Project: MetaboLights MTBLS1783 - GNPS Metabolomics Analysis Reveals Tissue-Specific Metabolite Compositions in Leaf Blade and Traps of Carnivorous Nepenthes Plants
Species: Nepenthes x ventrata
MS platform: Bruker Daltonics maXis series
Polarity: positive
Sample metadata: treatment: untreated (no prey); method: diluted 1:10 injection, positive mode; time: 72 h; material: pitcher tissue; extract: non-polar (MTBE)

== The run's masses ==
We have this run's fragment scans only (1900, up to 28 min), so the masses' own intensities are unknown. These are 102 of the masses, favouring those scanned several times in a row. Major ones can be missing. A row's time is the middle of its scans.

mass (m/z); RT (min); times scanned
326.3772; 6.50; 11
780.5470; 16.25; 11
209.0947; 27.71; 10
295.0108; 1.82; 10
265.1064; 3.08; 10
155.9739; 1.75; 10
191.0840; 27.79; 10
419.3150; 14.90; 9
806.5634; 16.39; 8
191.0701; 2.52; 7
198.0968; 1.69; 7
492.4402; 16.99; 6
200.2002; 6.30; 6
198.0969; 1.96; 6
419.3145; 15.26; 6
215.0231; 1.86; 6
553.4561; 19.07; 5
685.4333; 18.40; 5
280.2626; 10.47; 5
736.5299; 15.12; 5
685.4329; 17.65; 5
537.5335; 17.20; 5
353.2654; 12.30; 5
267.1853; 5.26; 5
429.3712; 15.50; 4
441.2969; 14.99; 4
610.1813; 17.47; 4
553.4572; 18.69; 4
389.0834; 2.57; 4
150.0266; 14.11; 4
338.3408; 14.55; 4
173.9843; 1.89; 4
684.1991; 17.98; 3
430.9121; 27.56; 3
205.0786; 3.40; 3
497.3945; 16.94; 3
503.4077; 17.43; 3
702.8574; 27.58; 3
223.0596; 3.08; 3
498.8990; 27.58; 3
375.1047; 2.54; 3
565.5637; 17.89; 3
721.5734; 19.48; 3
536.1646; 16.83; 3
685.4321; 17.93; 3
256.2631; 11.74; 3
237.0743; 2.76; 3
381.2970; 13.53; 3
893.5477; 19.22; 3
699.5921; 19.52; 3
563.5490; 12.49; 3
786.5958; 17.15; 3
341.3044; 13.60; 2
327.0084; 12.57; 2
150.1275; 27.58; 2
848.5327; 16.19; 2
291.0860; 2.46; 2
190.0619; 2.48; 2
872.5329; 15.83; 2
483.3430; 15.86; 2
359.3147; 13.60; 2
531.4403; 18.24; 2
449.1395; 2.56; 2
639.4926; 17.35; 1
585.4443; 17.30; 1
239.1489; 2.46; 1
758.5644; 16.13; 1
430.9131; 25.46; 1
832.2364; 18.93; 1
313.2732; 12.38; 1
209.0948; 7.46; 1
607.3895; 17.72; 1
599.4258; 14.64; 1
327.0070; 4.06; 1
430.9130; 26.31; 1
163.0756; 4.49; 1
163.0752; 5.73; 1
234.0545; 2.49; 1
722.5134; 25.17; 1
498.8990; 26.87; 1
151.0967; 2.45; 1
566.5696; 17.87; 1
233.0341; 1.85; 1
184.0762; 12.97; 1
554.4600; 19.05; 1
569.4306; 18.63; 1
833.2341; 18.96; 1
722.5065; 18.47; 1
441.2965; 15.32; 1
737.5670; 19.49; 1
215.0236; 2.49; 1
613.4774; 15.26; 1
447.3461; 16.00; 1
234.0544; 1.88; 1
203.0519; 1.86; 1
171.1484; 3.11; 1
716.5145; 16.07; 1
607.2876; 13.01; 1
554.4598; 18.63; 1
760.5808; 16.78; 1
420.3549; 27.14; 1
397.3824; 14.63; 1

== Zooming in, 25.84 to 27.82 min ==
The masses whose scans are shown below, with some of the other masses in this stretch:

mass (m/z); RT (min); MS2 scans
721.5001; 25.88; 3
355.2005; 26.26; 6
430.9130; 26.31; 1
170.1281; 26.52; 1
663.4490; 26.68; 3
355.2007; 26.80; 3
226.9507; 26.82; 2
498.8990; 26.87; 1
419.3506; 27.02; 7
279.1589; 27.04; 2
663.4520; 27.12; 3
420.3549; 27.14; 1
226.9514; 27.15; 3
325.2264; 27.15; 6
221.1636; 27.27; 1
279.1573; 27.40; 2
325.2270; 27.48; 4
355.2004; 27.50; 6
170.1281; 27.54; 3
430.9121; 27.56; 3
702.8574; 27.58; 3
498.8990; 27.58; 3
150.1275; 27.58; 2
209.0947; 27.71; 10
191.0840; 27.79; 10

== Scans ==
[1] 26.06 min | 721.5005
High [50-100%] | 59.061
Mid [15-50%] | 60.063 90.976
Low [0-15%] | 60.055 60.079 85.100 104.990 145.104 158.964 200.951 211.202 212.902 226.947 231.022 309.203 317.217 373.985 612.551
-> Low-mass fragments fit 85.100 C6H13+, 59.061 C2H7N2+. No formula scored well. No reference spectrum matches.

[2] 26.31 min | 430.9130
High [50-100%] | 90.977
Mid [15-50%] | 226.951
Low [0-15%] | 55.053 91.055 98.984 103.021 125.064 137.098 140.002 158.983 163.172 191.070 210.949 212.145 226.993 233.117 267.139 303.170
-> Low-mass fragments fit 91.055 C7H7+, 55.053 C4H7+. No formula scored well. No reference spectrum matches.

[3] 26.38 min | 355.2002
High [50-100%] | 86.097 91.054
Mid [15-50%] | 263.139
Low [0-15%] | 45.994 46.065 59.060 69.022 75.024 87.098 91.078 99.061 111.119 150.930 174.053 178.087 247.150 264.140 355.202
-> Low-mass fragments fit 91.054 C7H7+, 86.097 C5H12N+, 59.060 C2H7N2+. No formula scored well. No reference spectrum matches.

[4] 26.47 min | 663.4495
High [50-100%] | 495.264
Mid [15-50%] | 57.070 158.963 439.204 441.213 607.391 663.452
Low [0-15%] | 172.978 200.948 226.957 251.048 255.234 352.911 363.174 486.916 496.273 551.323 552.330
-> Ion C42H64O4P+, likely [M+H]+ of C42H63O4P; structure open. Likely class: Organic phosphoric acids and derivatives.
Assigned peaks: 57.070 C4H9+; 439.204 C26H32O4P+; 495.264 C30H40O4P+; 496.273 C30H41O4P+•; 607.391 C38H56O4P+ (loss of C4H8); 663.452 C42H64O4P+ precursor
Structure candidates for C42H63O4P [M+H]+, most likely first: 19% Tris(2,4-di-tert-butylphenyl)phosphate, CC(C)(C)c1ccc(OP(=O)(Oc2ccc(C(C)(C)C)cc2C(C)(C)C)Oc2ccc(C(C)(C)C)cc2C(C)(C)C)c(C(C)(C)C)c1; 10% tris(2,3-ditert-butylphenyl) phosphate, CC(C)(C)c1cccc(OP(=O)(Oc2cccc(C(C)(C)C)c2C(C)(C)C)Oc2cccc(C(C)(C)C)c2C(C)(C)C)c1C(C)(C)C; 5% tris(2,6-ditert-butylphenyl) phosphate, CC(C)(C)c1cccc(C(C)(C)C)c1OP(=O)(Oc1c(C(C)(C)C)cccc1C(C)(C)C)Oc1c(C(C)(C)C)cccc1C(C)(C)C; 4% CC(C)(C)c1cc(OP(=O)(Oc2ccc(C(C)(C)C)cc2C(C)(C)C)Oc2ccc(C(C)(C)C)cc2C(C)(C)C)cc(C(C)(C)C)c1; 4% tris(2,5-ditert-butylphenyl) phosphate, CC(C)(C)c1ccc(C(C)(C)C)c(OP(=O)(Oc2cc(C(C)(C)C)ccc2C(C)(C)C)Oc2cc(C(C)(C)C)ccc2C(C)(C)C)c1; 58% none of these

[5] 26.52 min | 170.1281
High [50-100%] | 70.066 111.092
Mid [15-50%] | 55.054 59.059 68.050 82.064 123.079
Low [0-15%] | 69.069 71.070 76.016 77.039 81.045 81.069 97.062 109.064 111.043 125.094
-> Ion C8H16N3O+, likely [M+H]+ of C8H15N3O; structure open.
Assigned peaks: 55.054 C4H7+; 68.050 C4H6N+; 69.069 C5H9+; 70.066 C4H8N+; 77.039 C6H5+; 81.045 C4H5N2+ (loss of C4H11NO); 81.069 C6H9+ (loss of C2H7N3O); 82.064 C5H8N+ (loss of C3H8N2O); 109.064 C7H9O+ (loss of CH7N3); 111.092 C6H11N2+ (loss of C2H5NO); 123.079 C6H9N3+•

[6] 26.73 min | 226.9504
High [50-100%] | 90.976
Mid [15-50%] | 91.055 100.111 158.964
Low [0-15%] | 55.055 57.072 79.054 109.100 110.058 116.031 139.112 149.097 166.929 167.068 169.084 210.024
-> No formula scored well. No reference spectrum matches.

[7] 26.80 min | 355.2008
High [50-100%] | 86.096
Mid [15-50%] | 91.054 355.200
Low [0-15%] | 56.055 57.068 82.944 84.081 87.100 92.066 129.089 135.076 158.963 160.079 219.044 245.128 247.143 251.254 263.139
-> Low-mass fragments fit 86.096 C5H12N+, 84.081 C5H10N+. Candidate ion formulas, none certain: C21H27N2O3+ 0.49. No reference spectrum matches.

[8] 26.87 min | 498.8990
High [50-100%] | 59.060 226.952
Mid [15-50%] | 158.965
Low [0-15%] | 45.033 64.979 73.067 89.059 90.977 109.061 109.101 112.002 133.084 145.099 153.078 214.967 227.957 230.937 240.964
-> Low-mass fragments fit 112.002 C4H2NO3+, 109.101 C8H13+, 89.059 C4H9O2+, 59.060 C2H7N2+, 45.033 C2H5O+. No formula scored well. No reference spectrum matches.

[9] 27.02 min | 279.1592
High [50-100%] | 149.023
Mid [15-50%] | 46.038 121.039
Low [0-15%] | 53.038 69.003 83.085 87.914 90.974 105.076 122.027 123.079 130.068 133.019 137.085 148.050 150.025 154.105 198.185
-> Ion C16H23O4+, likely [M+H]+ of C16H22O4; structure open. Some main peaks are unassigned, so the spectrum may be mixed.

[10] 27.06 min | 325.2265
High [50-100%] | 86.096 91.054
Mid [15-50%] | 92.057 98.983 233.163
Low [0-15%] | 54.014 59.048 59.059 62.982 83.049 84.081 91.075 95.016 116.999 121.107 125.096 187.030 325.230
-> Likely Denatonium, CC[N+](CC)(CC(=O)Nc1c(C)cccc1C)Cc1ccccc1 (C21H29N2O, [M]+).
Assigned peaks: 59.059 C2H7N2+; 83.049 C5H7O+; 84.081 C5H10N+; 86.096 C5H12N+; 91.054 C7H7+ benzyl/tropylium; 125.096 C8H13O+; 233.163 C14H21N2O+ (loss of C7H8); 325.230 C21H29N2O+ precursor
Structure candidates for C21H29N2O [M]+, most likely first: 86% Denatonium, CC[N+](CC)(CC(=O)Nc1c(C)cccc1C)Cc1ccccc1; 14% none of these

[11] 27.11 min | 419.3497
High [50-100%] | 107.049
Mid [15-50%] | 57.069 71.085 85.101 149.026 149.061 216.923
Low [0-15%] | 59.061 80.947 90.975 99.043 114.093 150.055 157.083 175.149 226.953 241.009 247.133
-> Low-mass fragments fit 85.101 C6H13+, 71.085 C5H11+, 59.061 C2H7N2+, 57.069 C4H9+. No formula scored well. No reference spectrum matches.

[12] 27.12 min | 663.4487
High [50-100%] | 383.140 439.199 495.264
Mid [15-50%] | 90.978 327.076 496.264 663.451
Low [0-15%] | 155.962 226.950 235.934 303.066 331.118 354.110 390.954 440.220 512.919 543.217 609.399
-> Ion C42H64O4P+, likely [M+H]+ of C42H63O4P; structure open.

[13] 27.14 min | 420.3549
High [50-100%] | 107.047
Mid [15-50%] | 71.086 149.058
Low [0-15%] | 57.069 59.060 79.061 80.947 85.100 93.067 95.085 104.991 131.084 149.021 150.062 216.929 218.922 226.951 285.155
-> Ion formula C27H47O3+; adduct and structure open. The selected precursor is its M+1 isotope peak.

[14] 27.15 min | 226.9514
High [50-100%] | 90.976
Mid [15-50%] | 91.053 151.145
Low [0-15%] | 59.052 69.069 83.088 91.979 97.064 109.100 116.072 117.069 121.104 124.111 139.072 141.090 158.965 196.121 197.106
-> No formula scored well. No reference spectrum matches.

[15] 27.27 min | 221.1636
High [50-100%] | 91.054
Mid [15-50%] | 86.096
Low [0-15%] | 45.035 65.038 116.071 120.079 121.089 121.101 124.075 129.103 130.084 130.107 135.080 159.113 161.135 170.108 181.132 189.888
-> Best ion formula, uncertain: C13H21N2O+. The call may need more than this one scan.
Assigned peaks: 65.038 C5H5+; 86.096 C5H12N+; 91.054 C7H7+; 121.101 C9H13+; 124.075 C7H10NO+ (loss of C6H11N); 129.103 C6H13N2O+ (loss of C7H8); 135.080 C9H11O+ (loss of C4H10N2); 181.132 C10H17N2O+ (loss of C3H4)

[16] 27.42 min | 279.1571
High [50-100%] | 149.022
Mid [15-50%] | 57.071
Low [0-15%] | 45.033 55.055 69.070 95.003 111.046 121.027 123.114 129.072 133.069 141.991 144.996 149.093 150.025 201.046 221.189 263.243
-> Ion formula C16H23O4+; adduct and structure open. Some main peaks are unassigned, so the spectrum may be mixed.

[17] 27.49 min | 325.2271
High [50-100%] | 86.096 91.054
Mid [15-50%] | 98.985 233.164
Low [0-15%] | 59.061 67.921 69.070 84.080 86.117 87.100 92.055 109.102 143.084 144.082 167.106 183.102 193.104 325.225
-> Likely Denatonium, CC[N+](CC)(CC(=O)Nc1c(C)cccc1C)Cc1ccccc1 (C21H29N2O, [M]+).
Assigned peaks: 59.061 C2H7N2+; 69.070 C5H9+; 84.080 C5H10N+; 86.096 C5H12N+; 91.054 C7H7+ benzyl/tropylium; 233.164 C14H21N2O+ (loss of C7H8); 325.225 C21H29N2O+ precursor
Structure candidates for C21H29N2O [M]+, most likely first: 86% Denatonium, CC[N+](CC)(CC(=O)Nc1c(C)cccc1C)Cc1ccccc1; 14% none of these

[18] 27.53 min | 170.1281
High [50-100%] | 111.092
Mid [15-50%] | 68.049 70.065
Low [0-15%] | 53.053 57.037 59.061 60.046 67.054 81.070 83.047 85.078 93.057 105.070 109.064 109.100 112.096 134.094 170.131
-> Ion C8H16N3O+, likely [M+H]+ of C8H15N3O; structure open.
Assigned peaks: 59.061 C2H7N2+; 67.054 C5H7+; 68.049 C4H6N+; 70.065 C4H8N+; 81.070 C6H9+ (loss of C2H7N3O); 109.064 C7H9O+ (loss of CH7N3); 111.092 C6H11N2+ (loss of C2H5NO)

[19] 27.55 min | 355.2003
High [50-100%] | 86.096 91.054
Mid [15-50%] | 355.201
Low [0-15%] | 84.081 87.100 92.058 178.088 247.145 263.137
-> Best ion formula, uncertain: C21H27N2O3+. The call may need more than this one scan.
Assigned peaks: 84.081 C5H10N+; 86.096 C5H12N+; 91.054 C7H7+; 247.145 C14H19N2O2+; 263.137 C14H19N2O3+ (loss of C7H8); 355.201 C21H27N2O3+ precursor

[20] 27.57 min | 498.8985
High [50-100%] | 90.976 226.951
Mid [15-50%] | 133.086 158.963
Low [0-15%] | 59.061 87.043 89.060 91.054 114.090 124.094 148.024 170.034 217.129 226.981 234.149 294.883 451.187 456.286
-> Likely salt cluster ion. A better scan would help confirm this.

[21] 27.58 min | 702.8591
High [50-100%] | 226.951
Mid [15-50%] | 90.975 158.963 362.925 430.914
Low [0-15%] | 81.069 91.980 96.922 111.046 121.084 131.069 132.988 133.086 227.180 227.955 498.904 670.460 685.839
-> Likely salt cluster ion.

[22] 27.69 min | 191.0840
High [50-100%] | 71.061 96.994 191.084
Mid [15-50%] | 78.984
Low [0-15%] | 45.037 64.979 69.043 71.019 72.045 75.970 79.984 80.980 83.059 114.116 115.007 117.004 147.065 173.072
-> Ion formula C7H15N2O2S+; adduct and structure open. This ion alone may not settle the call.
Assigned peaks: 71.061 C3H7N2+; 72.045 C3H6NO+; 78.984 CH3O2S+; 80.980 C4HS+; 191.084 C7H15N2O2S+ precursor

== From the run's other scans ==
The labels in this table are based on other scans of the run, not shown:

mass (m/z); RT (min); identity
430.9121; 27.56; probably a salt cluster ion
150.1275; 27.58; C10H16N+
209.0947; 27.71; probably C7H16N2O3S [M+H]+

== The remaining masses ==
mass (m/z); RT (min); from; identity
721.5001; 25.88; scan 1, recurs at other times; unlabelled (perhaps background, or a peak's tail)
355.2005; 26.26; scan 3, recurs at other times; unlabelled (perhaps background, or a peak's tail)
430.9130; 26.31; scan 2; unlabelled
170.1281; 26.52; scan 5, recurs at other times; probably C8H15N3O [M+H]+ (perhaps background, or a peak's tail)
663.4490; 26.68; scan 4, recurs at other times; probably C42H63O4P [M+H]+ (perhaps background, or a peak's tail)
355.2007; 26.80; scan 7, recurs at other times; unlabelled (perhaps background, or a peak's tail)
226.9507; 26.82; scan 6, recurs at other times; unlabelled (perhaps background, or a peak's tail)
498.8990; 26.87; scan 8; unlabelled
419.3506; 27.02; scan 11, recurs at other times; unlabelled (perhaps background, or a peak's tail)
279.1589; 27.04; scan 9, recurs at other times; probably C16H22O4 [M+H]+ (the spectrum may be mixed) (perhaps background, or a peak's tail)
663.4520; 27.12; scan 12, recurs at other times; probably C42H63O4P [M+H]+ (perhaps background, or a peak's tail)
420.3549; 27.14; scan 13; perhaps an isotope peak of C27H47O3+
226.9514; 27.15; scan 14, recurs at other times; unlabelled (perhaps background, or a peak's tail)
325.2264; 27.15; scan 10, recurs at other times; likely Denatonium, C21H29N2O [M]+, usually a lab contaminant (perhaps background, or a peak's tail)
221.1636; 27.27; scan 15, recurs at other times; tentatively C13H21N2O+ (perhaps background, or a peak's tail)
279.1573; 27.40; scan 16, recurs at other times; probably C16H23O4+ (the spectrum may be mixed) (perhaps background, or a peak's tail)
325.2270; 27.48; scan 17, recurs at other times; likely Denatonium, C21H29N2O [M]+, usually a lab contaminant (perhaps background, or a peak's tail)
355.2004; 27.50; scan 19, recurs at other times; tentatively C21H27N2O3+ (perhaps background, or a peak's tail)
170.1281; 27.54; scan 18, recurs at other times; probably C8H15N3O [M+H]+ (perhaps background, or a peak's tail)
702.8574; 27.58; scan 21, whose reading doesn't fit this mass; unlabelled
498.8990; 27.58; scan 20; probably a salt cluster ion
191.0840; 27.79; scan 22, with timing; probably [M+H-H2O]+ of the molecule that gives 209.0947 (C7H16N2O3S)

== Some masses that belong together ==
- At 27.71 min, 2 masses probably come from one molecule, C7H16N2O3S: 209.0947 [M+H]+ and 191.0840 [M+H-H2O]+.